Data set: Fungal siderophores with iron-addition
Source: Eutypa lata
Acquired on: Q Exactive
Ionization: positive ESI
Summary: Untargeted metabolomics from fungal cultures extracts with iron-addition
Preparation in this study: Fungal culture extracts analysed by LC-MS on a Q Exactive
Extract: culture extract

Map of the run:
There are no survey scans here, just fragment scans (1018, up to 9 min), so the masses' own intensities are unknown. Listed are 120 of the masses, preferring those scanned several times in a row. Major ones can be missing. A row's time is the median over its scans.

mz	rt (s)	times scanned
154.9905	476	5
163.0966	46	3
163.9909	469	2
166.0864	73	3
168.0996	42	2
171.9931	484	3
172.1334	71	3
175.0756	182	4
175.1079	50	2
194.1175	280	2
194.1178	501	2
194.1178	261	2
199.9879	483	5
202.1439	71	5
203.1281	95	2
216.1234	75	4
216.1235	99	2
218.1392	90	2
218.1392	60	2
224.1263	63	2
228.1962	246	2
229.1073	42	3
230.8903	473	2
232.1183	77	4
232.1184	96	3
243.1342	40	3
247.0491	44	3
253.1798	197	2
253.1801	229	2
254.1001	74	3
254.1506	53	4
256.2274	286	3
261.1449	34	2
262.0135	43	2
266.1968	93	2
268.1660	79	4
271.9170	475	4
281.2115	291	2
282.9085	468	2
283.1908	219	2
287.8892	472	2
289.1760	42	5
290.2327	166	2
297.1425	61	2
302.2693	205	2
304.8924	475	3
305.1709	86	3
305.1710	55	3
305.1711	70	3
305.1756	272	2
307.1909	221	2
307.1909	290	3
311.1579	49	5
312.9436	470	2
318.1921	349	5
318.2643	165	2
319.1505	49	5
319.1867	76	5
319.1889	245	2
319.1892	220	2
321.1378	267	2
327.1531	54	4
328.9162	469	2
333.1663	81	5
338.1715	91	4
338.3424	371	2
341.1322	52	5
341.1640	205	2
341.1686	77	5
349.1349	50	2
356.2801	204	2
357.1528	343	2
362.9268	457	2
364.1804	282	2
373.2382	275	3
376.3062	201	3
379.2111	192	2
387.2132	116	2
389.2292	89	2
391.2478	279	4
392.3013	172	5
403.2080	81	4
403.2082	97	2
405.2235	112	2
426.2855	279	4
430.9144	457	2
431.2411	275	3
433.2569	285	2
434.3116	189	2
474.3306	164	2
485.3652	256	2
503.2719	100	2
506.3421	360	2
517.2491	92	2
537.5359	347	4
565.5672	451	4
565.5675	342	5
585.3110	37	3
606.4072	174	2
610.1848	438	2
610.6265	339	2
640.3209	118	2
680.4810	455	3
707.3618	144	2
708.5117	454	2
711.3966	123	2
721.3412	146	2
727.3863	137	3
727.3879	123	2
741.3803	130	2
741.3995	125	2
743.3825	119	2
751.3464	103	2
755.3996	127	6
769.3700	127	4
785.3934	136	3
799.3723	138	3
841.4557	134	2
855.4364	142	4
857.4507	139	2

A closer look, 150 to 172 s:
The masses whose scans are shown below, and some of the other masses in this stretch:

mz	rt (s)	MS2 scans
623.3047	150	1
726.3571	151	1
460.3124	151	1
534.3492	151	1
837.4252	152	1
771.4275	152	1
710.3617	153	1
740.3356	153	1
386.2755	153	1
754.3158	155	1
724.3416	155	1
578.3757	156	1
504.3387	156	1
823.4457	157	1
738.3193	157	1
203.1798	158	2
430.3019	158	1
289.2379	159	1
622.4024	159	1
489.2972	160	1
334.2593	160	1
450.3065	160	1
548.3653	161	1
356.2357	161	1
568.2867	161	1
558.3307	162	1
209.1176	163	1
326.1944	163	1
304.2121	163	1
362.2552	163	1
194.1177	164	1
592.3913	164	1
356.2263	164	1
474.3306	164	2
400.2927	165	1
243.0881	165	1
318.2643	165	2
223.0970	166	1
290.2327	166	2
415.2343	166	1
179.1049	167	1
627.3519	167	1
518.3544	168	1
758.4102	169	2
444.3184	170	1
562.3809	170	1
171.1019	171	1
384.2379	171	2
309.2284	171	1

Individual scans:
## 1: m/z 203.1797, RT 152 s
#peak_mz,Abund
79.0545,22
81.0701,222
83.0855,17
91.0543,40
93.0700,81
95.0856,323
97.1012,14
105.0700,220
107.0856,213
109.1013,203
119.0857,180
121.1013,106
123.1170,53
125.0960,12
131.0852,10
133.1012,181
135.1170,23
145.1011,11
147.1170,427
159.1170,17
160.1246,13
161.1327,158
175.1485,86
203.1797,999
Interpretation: Composition C15H23+; not identified further. (p = 1.00).
Peak formulas, by exact mass:
m/z 79.0545 C6H7+
m/z 81.0701 C6H9+
m/z 83.0855 C6H11+
m/z 91.0543 C7H7+
m/z 93.0700 C7H9+
m/z 95.0856 C7H11+
m/z 105.0700 C8H9+ (loss of C7H14)
m/z 107.0856 C8H11+ (loss of C7H12)
m/z 109.1013 C8H13+ (loss of C7H10)
m/z 119.0857 C9H11+ (loss of C6H12)
m/z 121.1013 C9H13+ (loss of C6H10)
m/z 123.1170 C9H15+ (loss of C6H8)
m/z 133.1012 C10H13+ (loss of C5H10)
m/z 135.1170 C10H15+ (loss of C5H8)
m/z 147.1170 C11H15+ (loss of C4H8)
m/z 159.1170 C12H15+ (loss of C3H8)
m/z 161.1327 C12H17+ (loss of C3H6)
m/z 175.1485 C13H19+ (loss of C2H4)
m/z 203.1797 precursor

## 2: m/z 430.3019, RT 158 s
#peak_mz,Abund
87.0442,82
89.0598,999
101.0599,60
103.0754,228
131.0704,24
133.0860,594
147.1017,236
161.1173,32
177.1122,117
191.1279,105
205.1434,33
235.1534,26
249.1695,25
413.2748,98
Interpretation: C19H44NO9+; most likely C19H40O9 as [M+NH4]+. No structure assigned. (p = 0.98). Likely class: Organooxygen compounds.
Peak formulas, by exact mass:
m/z 87.0442 C4H7O2+
m/z 89.0598 C4H9O2+
m/z 101.0599 C5H9O2+
m/z 103.0754 C5H11O2+
m/z 133.0860 C6H13O3+
m/z 147.1017 C7H15O3+
m/z 177.1122 C8H17O4+
m/z 191.1279 C9H19O4+
m/z 413.2748 C19H41O9+ (loss of NH3)

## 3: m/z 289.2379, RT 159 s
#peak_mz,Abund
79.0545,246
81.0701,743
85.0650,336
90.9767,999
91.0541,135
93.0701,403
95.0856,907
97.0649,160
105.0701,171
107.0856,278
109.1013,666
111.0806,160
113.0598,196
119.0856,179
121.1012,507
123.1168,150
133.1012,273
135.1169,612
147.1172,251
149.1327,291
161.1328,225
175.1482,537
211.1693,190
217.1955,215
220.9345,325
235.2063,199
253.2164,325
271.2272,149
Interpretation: C16H33O4+; most likely C16H32O4 as [M+H]+. No structure assigned. (p = 0.95).
Peak formulas, by exact mass:
m/z 79.0545 C6H7+
m/z 81.0701 C6H9+
m/z 85.0650 C5H9O+
m/z 91.0541 C7H7+
m/z 93.0701 C7H9+
m/z 95.0856 C7H11+
m/z 97.0649 C6H9O+
m/z 105.0701 C8H9+
m/z 107.0856 C8H11+
m/z 109.1013 C8H13+
m/z 111.0806 C7H11O+
m/z 113.0598 C6H9O2+
m/z 119.0856 C9H11+
m/z 121.1012 C9H13+
m/z 123.1168 C9H15+
m/z 133.1012 C10H13+
m/z 135.1169 C10H15+
m/z 147.1172 C11H15+
m/z 149.1327 C11H17+
m/z 175.1482 C13H19+
m/z 211.1693 C13H23O2+
m/z 217.1955 C16H25+
m/z 235.2063 C16H27O+ (loss of 3 H2O)
m/z 253.2164 C16H29O2+ (loss of 2 H2O)
m/z 271.2272 C16H31O3+ (loss of H2O)

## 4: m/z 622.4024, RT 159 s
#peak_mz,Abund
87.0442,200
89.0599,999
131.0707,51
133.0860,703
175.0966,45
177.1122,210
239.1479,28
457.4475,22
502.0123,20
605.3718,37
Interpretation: C27H60NO14+; most likely C27H56O14 as [M+NH4]+. No structure assigned. (p = 0.95). Likely class: Organooxygen compounds.
Peak formulas, by exact mass:
m/z 87.0442 C4H7O2+
m/z 89.0599 C4H9O2+
m/z 131.0707 C6H11O3+
m/z 133.0860 C6H13O3+
m/z 175.0966 C8H15O4+
m/z 177.1122 C8H17O4+

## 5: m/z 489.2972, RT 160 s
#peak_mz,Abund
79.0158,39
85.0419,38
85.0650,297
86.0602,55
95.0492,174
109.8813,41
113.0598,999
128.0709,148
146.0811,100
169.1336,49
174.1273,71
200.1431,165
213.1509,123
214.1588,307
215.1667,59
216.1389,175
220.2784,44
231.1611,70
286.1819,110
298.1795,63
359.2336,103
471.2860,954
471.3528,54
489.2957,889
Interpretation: Best ion formula, uncertain: C27H41N2O6+. (p = 0.76).
Peak formulas, by exact mass:
m/z 85.0650 C5H9O+
m/z 86.0602 C4H8NO+
m/z 95.0492 C6H7O+
m/z 113.0598 C6H9O2+
m/z 128.0709 C6H10NO2+
m/z 146.0811 C6H12NO3+
m/z 169.1336 C9H17N2O+
m/z 174.1273 C12H16N+
m/z 200.1431 C14H18N+
m/z 213.1509 C15H19N+•
m/z 214.1588 C15H20N+
m/z 216.1389 C14H18NO+
m/z 298.1795 C19H24NO2+
m/z 359.2336 C21H31N2O3+
m/z 471.2860 C27H39N2O5+ (loss of H2O)
m/z 489.2957 precursor

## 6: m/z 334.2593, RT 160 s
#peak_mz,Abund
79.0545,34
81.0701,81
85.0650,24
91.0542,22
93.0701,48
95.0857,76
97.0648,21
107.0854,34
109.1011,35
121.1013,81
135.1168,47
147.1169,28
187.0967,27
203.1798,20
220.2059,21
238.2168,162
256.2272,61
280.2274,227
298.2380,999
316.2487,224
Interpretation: C17H36NO5+; most likely C17H35NO5 as [M+H]+. No structure assigned. (p = 0.99).
Peak formulas, by exact mass:
m/z 81.0701 C6H9+
m/z 93.0701 C7H9+
m/z 95.0857 C7H11+
m/z 121.1013 C9H13+
m/z 135.1168 C10H15+
m/z 238.2168 C15H28NO+
m/z 256.2272 C15H30NO2+ (loss of C2H6O3)
m/z 280.2274 C17H30NO2+ (loss of 3 H2O)
m/z 298.2380 C17H32NO3+ (loss of 2 H2O)
m/z 316.2487 C17H34NO4+ (loss of H2O)

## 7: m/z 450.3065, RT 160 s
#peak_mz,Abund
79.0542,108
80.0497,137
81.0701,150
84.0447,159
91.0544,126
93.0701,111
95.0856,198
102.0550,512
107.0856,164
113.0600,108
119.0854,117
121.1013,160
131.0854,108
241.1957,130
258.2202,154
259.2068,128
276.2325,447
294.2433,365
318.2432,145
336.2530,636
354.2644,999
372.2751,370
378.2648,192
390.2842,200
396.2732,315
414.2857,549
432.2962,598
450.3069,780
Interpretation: Best ion formula, uncertain: C22H44NO8+. (p = 0.52).
Peak formulas, by exact mass:
m/z 79.0542 C6H7+
m/z 80.0497 C5H6N+
m/z 81.0701 C6H9+
m/z 84.0447 C4H6NO+
m/z 91.0544 C7H7+
m/z 93.0701 C7H9+
m/z 95.0856 C7H11+
m/z 102.0550 C4H8NO2+
m/z 107.0856 C8H11+
m/z 113.0600 C6H9O2+
m/z 119.0854 C9H11+
m/z 121.1013 C9H13+
m/z 131.0854 C10H11+
m/z 241.1957 C18H25+
m/z 318.2432 C20H32NO2+
m/z 336.2530 C20H34NO3+
m/z 354.2644 C20H36NO4+
m/z 372.2751 C20H38NO5+ (loss of C2H6O3)
m/z 378.2648 C22H36NO4+
m/z 390.2842 C20H40NO6+ (loss of C2H4O2)
m/z 414.2857 C22H40NO6+ (loss of 2 H2O)
m/z 432.2962 C22H42NO7+ (loss of H2O)
m/z 450.3069 precursor

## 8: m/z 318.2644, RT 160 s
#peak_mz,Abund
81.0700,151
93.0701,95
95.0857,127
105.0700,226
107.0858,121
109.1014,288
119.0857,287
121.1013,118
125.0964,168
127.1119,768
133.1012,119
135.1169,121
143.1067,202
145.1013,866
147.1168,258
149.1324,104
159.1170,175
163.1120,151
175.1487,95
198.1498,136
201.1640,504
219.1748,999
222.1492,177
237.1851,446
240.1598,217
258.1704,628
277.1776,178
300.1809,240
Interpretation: C17H36NO4+; most likely C17H32O4 as [M+NH4]+. No structure assigned. (p = 0.76).
Peak formulas, by exact mass:
m/z 81.0700 C6H9+
m/z 93.0701 C7H9+
m/z 95.0857 C7H11+
m/z 105.0700 C8H9+
m/z 107.0858 C8H11+
m/z 109.1014 C8H13+
m/z 119.0857 C9H11+
m/z 121.1013 C9H13+
m/z 125.0964 C8H13O+
m/z 127.1119 C8H15O+
m/z 133.1012 C10H13+
m/z 135.1169 C10H15+
m/z 143.1067 C8H15O2+
m/z 145.1013 C11H13+
m/z 147.1168 C11H15+
m/z 149.1324 C11H17+
m/z 159.1170 C12H15+
m/z 163.1120 C11H15O+
m/z 201.1640 C15H21+
m/z 219.1748 C15H23O+
m/z 237.1851 C15H25O2+

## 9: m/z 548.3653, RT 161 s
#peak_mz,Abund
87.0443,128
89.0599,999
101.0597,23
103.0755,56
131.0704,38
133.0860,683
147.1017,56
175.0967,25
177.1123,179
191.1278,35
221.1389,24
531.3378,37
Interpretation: C24H54NO12+; most likely C24H50O12 as [M+NH4]+. No structure assigned. (p = 0.94).
Peak formulas, by exact mass:
m/z 87.0443 C4H7O2+
m/z 89.0599 C4H9O2+
m/z 103.0755 C5H11O2+
m/z 133.0860 C6H13O3+
m/z 147.1017 C7H15O3+
m/z 177.1123 C8H17O4+
Structure candidates for C24H50O12 [M+NH4]+, most likely first:
CCOCCOCCOCCOCCOCCOCCOCCOCCOCCOCCOCCO (in silico) 0.13
not listed 0.87

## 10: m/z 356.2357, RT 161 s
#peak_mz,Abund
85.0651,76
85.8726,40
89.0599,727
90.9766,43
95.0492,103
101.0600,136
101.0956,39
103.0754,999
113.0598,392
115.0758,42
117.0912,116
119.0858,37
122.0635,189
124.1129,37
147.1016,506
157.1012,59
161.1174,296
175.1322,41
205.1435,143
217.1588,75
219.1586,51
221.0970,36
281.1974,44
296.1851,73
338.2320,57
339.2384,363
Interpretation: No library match. No confident formula. Small ions: 157.1012 C12H13+, 147.1016 C7H15O3+, 117.0912 C6H13O2+, 113.0598 C6H9O2+, 103.0754 C5H11O2+, 101.0600 C5H9O2+, 95.0492 C6H7O+, 89.0599 C4H9O2+, 85.0651 C5H9O+. Possible markers: 89.0599 (polyethylene glycol unit).

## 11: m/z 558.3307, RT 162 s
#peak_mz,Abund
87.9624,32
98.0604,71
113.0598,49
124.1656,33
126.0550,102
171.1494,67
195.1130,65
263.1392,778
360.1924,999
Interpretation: [M+H]+ of C29H43N5O6; probably CC(C)C(N)C(=O)NC(C(=O)N1CCCC1C(=O)N1CCCC1C(=O)NC(Cc1ccccc1)C(=O)O)C(C)C or a near isomer. (p = 0.76). Likely class: Polypeptides.
Peak formulas, by exact mass:
m/z 98.0604 C5H8NO+
m/z 113.0598 C6H9O2+
m/z 126.0550 C6H8NO2+
m/z 171.1494 C9H19N2O+
m/z 195.1130 C10H15N2O2+
m/z 263.1392 C14H19N2O3+
m/z 360.1924 C19H26N3O4+

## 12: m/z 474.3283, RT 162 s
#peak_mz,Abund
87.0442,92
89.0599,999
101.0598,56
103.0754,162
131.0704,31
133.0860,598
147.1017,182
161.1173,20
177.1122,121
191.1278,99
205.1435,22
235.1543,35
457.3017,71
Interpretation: C21H48NO10+; most likely C21H44O10 as [M+NH4]+. No structure assigned. (p = 0.98).
Peak formulas, by exact mass:
m/z 87.0442 C4H7O2+
m/z 89.0599 C4H9O2+
m/z 101.0598 C5H9O2+
m/z 103.0754 C5H11O2+
m/z 133.0860 C6H13O3+
m/z 147.1017 C7H15O3+
m/z 177.1122 C8H17O4+
m/z 191.1278 C9H19O4+
m/z 457.3017 C21H45O10+ (loss of NH3)
Structure candidates for C21H44O10 [M+NH4]+, most likely first:
CCOCCOCCOCCOCCOCCOCCOCCOCCOCCOC 0.12
not listed 0.88

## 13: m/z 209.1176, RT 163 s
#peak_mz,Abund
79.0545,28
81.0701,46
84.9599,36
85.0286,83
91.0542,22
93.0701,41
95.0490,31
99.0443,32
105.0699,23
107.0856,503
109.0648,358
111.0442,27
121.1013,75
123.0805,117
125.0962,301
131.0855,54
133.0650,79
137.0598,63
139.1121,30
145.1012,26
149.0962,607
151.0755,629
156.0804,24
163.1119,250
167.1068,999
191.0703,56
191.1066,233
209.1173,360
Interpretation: Composition C12H17O3+; not identified further. (p = 1.00).
Peak formulas, by exact mass:
m/z 81.0701 C6H9+
m/z 85.0286 C4H5O2+
m/z 93.0701 C7H9+
m/z 107.0856 C8H11+
m/z 109.0648 C7H9O+
m/z 121.1013 C9H13+ (loss of C3H4O3)
m/z 123.0805 C8H11O+ (loss of C4H6O2)
m/z 125.0962 C8H13O+ (loss of C4H4O2)
m/z 131.0855 C10H11+ (loss of C2H6O3)
m/z 133.0650 C9H9O+ (loss of C3H8O2)
m/z 137.0598 C8H9O2+ (loss of C4H8O)
m/z 149.0962 C10H13O+ (loss of C2H4O2)
m/z 151.0755 C9H11O2+ (loss of C3H6O)
m/z 163.1119 C11H15O+ (loss of CH2O2)
m/z 167.1068 C10H15O2+ (loss of C2H2O)
m/z 191.1066 C12H15O2+ (loss of H2O)
m/z 209.1173 precursor

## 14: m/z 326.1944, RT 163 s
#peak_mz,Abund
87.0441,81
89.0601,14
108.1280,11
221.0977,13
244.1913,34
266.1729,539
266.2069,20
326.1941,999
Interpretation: Best ion formula, uncertain: C15H29NNaO5+. (p = 0.82).
Peak formulas, by exact mass:
m/z 87.0441 C4H7O2+
m/z 244.1913 C13H26NO3+ (loss of C2H3NaO2)
m/z 266.1729 C13H25NNaO3+ (loss of C2H4O2)
m/z 326.1941 precursor

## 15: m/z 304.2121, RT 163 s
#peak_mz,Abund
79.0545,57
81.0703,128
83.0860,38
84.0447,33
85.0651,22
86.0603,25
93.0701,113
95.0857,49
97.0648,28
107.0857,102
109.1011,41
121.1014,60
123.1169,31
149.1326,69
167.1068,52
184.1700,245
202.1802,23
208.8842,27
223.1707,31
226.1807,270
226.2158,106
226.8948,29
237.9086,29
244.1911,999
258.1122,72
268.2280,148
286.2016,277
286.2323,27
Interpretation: C15H30NO5+; most likely C15H29NO5 as [M+H]+. No structure assigned. (p = 0.82).
Peak formulas, by exact mass:
m/z 79.0545 C6H7+
m/z 81.0703 C6H9+
m/z 93.0701 C7H9+
m/z 95.0857 C7H11+
m/z 107.0857 C8H11+
m/z 109.1011 C8H13+
m/z 121.1014 C9H13+
m/z 149.1326 C11H17+
m/z 167.1068 C10H15O2+
m/z 184.1700 C11H22NO+
m/z 226.1807 C13H24NO2+ (loss of C2H6O3)
m/z 226.2158 C14H28NO+ (loss of CH2O4)
m/z 244.1911 C13H26NO3+ (loss of C2H4O2)
m/z 286.2016 C15H28NO4+ (loss of H2O)

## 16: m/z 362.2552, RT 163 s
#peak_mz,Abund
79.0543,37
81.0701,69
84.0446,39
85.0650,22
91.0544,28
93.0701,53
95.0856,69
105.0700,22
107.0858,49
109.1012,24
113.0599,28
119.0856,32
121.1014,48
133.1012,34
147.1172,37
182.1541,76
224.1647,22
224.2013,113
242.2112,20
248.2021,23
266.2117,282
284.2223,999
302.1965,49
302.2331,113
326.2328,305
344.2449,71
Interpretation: C18H36NO6+; most likely C18H35NO6 as [M+H]+. No structure assigned. (p = 0.96).
Peak formulas, by exact mass:
m/z 81.0701 C6H9+
m/z 93.0701 C7H9+
m/z 95.0856 C7H11+
m/z 107.0858 C8H11+
m/z 121.1014 C9H13+
m/z 182.1541 C11H20NO+
m/z 224.2013 C14H26NO+
m/z 266.2117 C16H28NO2+
m/z 284.2223 C16H30NO3+ (loss of C2H6O3)
m/z 302.1965 C15H28NO5+ (loss of C3H8O)
m/z 302.2331 C16H32NO4+ (loss of C2H4O2)
m/z 326.2328 C18H32NO4+ (loss of 2 H2O)

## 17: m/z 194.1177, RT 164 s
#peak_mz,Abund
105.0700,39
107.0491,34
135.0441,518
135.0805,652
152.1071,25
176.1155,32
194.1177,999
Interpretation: Composition C11H16NO2+; not identified further. (p = 0.99).
Peak formulas, by exact mass:
m/z 105.0700 C8H9+ (loss of C3H7NO2)
m/z 107.0491 C7H7O+ (loss of C4H9NO)
m/z 135.0441 C8H7O2+ (loss of C3H9N)
m/z 135.0805 C9H11O+ (loss of C2H5NO)
m/z 194.1177 precursor

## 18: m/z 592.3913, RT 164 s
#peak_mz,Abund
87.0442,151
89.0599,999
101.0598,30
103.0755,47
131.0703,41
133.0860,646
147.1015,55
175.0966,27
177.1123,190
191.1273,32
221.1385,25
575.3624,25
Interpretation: C26H58NO13+; most likely C26H54O13 as [M+NH4]+. No structure assigned. (p = 0.76). Likely class: Organooxygen compounds.
Peak formulas, by exact mass:
m/z 87.0442 C4H7O2+
m/z 89.0599 C4H9O2+
m/z 103.0755 C5H11O2+
m/z 131.0703 C6H11O3+
m/z 133.0860 C6H13O3+
m/z 147.1015 C7H15O3+
m/z 177.1123 C8H17O4+
Structure candidates for C26H54O13 [M+NH4]+, most likely first:
CCOCCOCCOCCOCCOCCOCCOCCOCCOCCOCCOCCOCCO 0.43
OCCOCCOCCOCCOCCOCCCCOCCOCCOCCOCCOCCOCCO 0.05
not listed 0.52

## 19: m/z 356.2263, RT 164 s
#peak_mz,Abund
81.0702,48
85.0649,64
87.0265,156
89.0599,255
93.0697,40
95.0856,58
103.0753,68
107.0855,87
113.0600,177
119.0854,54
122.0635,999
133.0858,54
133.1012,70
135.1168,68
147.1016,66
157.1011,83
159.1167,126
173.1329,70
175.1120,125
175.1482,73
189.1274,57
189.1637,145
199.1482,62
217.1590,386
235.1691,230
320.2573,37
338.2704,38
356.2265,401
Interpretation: Best ion formula, uncertain: C19H34NO3S+. (p = 0.55).
Peak formulas, by exact mass:
m/z 81.0702 C6H9+
m/z 85.0649 C5H9O+
m/z 87.0265 C4H7S+
m/z 93.0697 C7H9+
m/z 95.0856 C7H11+
m/z 103.0753 C5H11O2+
m/z 107.0855 C8H11+
m/z 113.0600 C6H9O2+
m/z 119.0854 C9H11+
m/z 122.0635 C4H12NOS+
m/z 133.1012 C10H13+
m/z 135.1168 C10H15+
m/z 147.1016 C7H15O3+
m/z 157.1011 C12H13+
m/z 159.1167 C12H15+
m/z 173.1329 C13H17+
m/z 175.1120 C12H15O+
m/z 175.1482 C13H19+
m/z 189.1274 C13H17O+
m/z 189.1637 C14H21+
m/z 217.1590 C15H21O+
m/z 235.1691 C15H23O2+
m/z 356.2265 precursor

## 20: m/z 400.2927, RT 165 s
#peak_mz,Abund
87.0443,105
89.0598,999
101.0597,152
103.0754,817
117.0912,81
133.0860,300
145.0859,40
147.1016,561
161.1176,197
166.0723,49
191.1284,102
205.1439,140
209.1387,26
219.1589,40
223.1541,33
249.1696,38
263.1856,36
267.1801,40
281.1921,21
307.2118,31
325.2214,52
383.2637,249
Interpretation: C18H42NO8+; most likely C18H38O8 as [M+NH4]+. No structure assigned. (p = 0.85). Likely class: Organooxygen compounds.
Peak formulas, by exact mass:
m/z 87.0443 C4H7O2+
m/z 89.0598 C4H9O2+
m/z 101.0597 C5H9O2+
m/z 103.0754 C5H11O2+
m/z 117.0912 C6H13O2+
m/z 133.0860 C6H13O3+
m/z 147.1016 C7H15O3+
m/z 161.1176 C8H17O3+
m/z 191.1284 C9H19O4+
m/z 205.1439 C10H21O4+
m/z 219.1589 C11H23O4+
m/z 267.1801 C12H27O6+
m/z 325.2214 C15H33O7+ (loss of C3H9NO)
m/z 383.2637 C18H39O8+ (loss of NH3)

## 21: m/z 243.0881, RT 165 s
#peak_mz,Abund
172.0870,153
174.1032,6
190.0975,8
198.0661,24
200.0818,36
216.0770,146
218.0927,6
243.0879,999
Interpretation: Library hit: lumichrome; C12H10N4O2; [M+H]+; Cc1cc2nc3nc(O)nc(O)c3nc2cc1C.
Peak formulas, by exact mass:
m/z 172.0870 C10H10N3+ (loss of C2HNO2)
m/z 198.0661 C11H8N3O+ (loss of CH3NO)
m/z 200.0818 C11H10N3O+ (loss of HNCO)
m/z 216.0770 C11H10N3O2+ (loss of HCN)
m/z 243.0879 precursor

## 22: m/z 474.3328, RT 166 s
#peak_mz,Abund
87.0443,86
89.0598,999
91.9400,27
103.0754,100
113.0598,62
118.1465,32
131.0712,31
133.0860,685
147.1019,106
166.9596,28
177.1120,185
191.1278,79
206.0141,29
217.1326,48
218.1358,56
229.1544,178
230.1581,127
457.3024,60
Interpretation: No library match. No confident formula. Small ions: 147.1019 C7H15O3+, 133.0860 C6H13O3+, 113.0598 C6H9O2+, 103.0754 C5H11O2+, 89.0598 C4H9O2+, 87.0443 C4H7O2+. Possible markers: 133.0860 (polyethylene glycol unit), 89.0598 (polyethylene glycol unit).

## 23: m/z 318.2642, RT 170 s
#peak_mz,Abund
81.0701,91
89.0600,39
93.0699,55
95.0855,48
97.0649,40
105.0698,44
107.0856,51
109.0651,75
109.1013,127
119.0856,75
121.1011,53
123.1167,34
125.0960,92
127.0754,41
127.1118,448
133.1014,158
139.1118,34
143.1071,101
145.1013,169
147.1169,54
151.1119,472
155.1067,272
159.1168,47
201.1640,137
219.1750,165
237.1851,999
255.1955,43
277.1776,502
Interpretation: C17H36NO4+; most likely C17H32O4 as [M+NH4]+. No structure assigned. (p = 0.77).
Peak formulas, by exact mass:
m/z 81.0701 C6H9+
m/z 93.0699 C7H9+
m/z 95.0855 C7H11+
m/z 97.0649 C6H9O+
m/z 105.0698 C8H9+
m/z 107.0856 C8H11+
m/z 109.0651 C7H9O+
m/z 109.1013 C8H13+
m/z 119.0856 C9H11+
m/z 121.1011 C9H13+
m/z 125.0960 C8H13O+
m/z 127.0754 C7H11O2+
m/z 127.1118 C8H15O+
m/z 133.1014 C10H13+
m/z 143.1071 C8H15O2+
m/z 145.1013 C11H13+
m/z 147.1169 C11H15+
m/z 151.1119 C10H15O+
m/z 155.1067 C9H15O2+
m/z 159.1168 C12H15+
m/z 201.1640 C15H21+
m/z 219.1750 C15H23O+
m/z 237.1851 C15H25O2+
m/z 255.1955 C15H27O3+

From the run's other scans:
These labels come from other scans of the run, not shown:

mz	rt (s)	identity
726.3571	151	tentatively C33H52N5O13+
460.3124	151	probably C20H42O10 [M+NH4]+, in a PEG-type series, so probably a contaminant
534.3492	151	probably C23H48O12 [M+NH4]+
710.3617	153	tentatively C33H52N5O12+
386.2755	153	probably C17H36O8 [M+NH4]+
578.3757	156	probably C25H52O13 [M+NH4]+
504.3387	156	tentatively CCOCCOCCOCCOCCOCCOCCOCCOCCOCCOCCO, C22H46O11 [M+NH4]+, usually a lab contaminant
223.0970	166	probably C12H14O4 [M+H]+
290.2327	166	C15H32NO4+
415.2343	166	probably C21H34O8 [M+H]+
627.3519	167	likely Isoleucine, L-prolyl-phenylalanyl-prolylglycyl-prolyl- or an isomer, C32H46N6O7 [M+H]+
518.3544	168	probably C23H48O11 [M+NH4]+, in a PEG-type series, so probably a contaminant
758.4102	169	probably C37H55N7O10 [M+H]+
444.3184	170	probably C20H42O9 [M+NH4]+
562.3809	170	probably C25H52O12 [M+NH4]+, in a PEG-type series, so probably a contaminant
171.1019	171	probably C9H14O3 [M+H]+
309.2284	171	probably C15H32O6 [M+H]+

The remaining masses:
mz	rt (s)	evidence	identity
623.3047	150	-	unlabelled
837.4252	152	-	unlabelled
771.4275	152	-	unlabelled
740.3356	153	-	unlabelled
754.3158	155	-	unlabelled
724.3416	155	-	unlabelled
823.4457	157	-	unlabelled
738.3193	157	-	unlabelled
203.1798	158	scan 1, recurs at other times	C15H23+ (perhaps background, or a peak's tail)
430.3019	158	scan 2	probably C19H40O9 [M+NH4]+
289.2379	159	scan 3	probably C16H32O4 [M+H]+
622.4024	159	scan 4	probably C27H56O14 [M+NH4]+
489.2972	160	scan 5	tentatively C27H41N2O6+
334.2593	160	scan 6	probably C17H35NO5 [M+H]+
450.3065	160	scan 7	tentatively C22H44NO8+
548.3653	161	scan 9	probably C24H50O12 [M+NH4]+, in a PEG-type series, so probably a contaminant
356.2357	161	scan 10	unlabelled
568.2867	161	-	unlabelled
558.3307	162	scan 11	likely CC(C)C(N)C(=O)NC(C(=O)N1CCCC1C(=O)N1CCCC1C(=O)NC(Cc1ccccc1)C(=O)O)C(C)C or an isomer, C29H43N5O6 [M+H]+
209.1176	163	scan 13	C12H17O3+
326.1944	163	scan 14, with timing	probably [M+Na]+ of the molecule that gives 304.2121 (C15H29NO5)
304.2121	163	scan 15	probably C15H29NO5 [M+H]+
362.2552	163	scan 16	probably C18H35NO6 [M+H]+
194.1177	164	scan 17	C11H16NO2+
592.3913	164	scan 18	probably C26H54O13 [M+NH4]+, in a PEG-type series, so probably a contaminant
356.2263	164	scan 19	tentatively C19H34NO3S+
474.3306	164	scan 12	probably C21H44O10 [M+NH4]+
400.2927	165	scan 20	probably C18H38O8 [M+NH4]+
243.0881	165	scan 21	putatively lumichrome, C12H10N4O2 [M+H]+
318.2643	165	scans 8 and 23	probably C17H32O4 [M+NH4]+
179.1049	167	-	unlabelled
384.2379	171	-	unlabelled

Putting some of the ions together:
- At 163 s, 2 masses probably come from one molecule, C15H29NO5: 304.2121 [M+H]+ and 326.1944 [M+Na]+.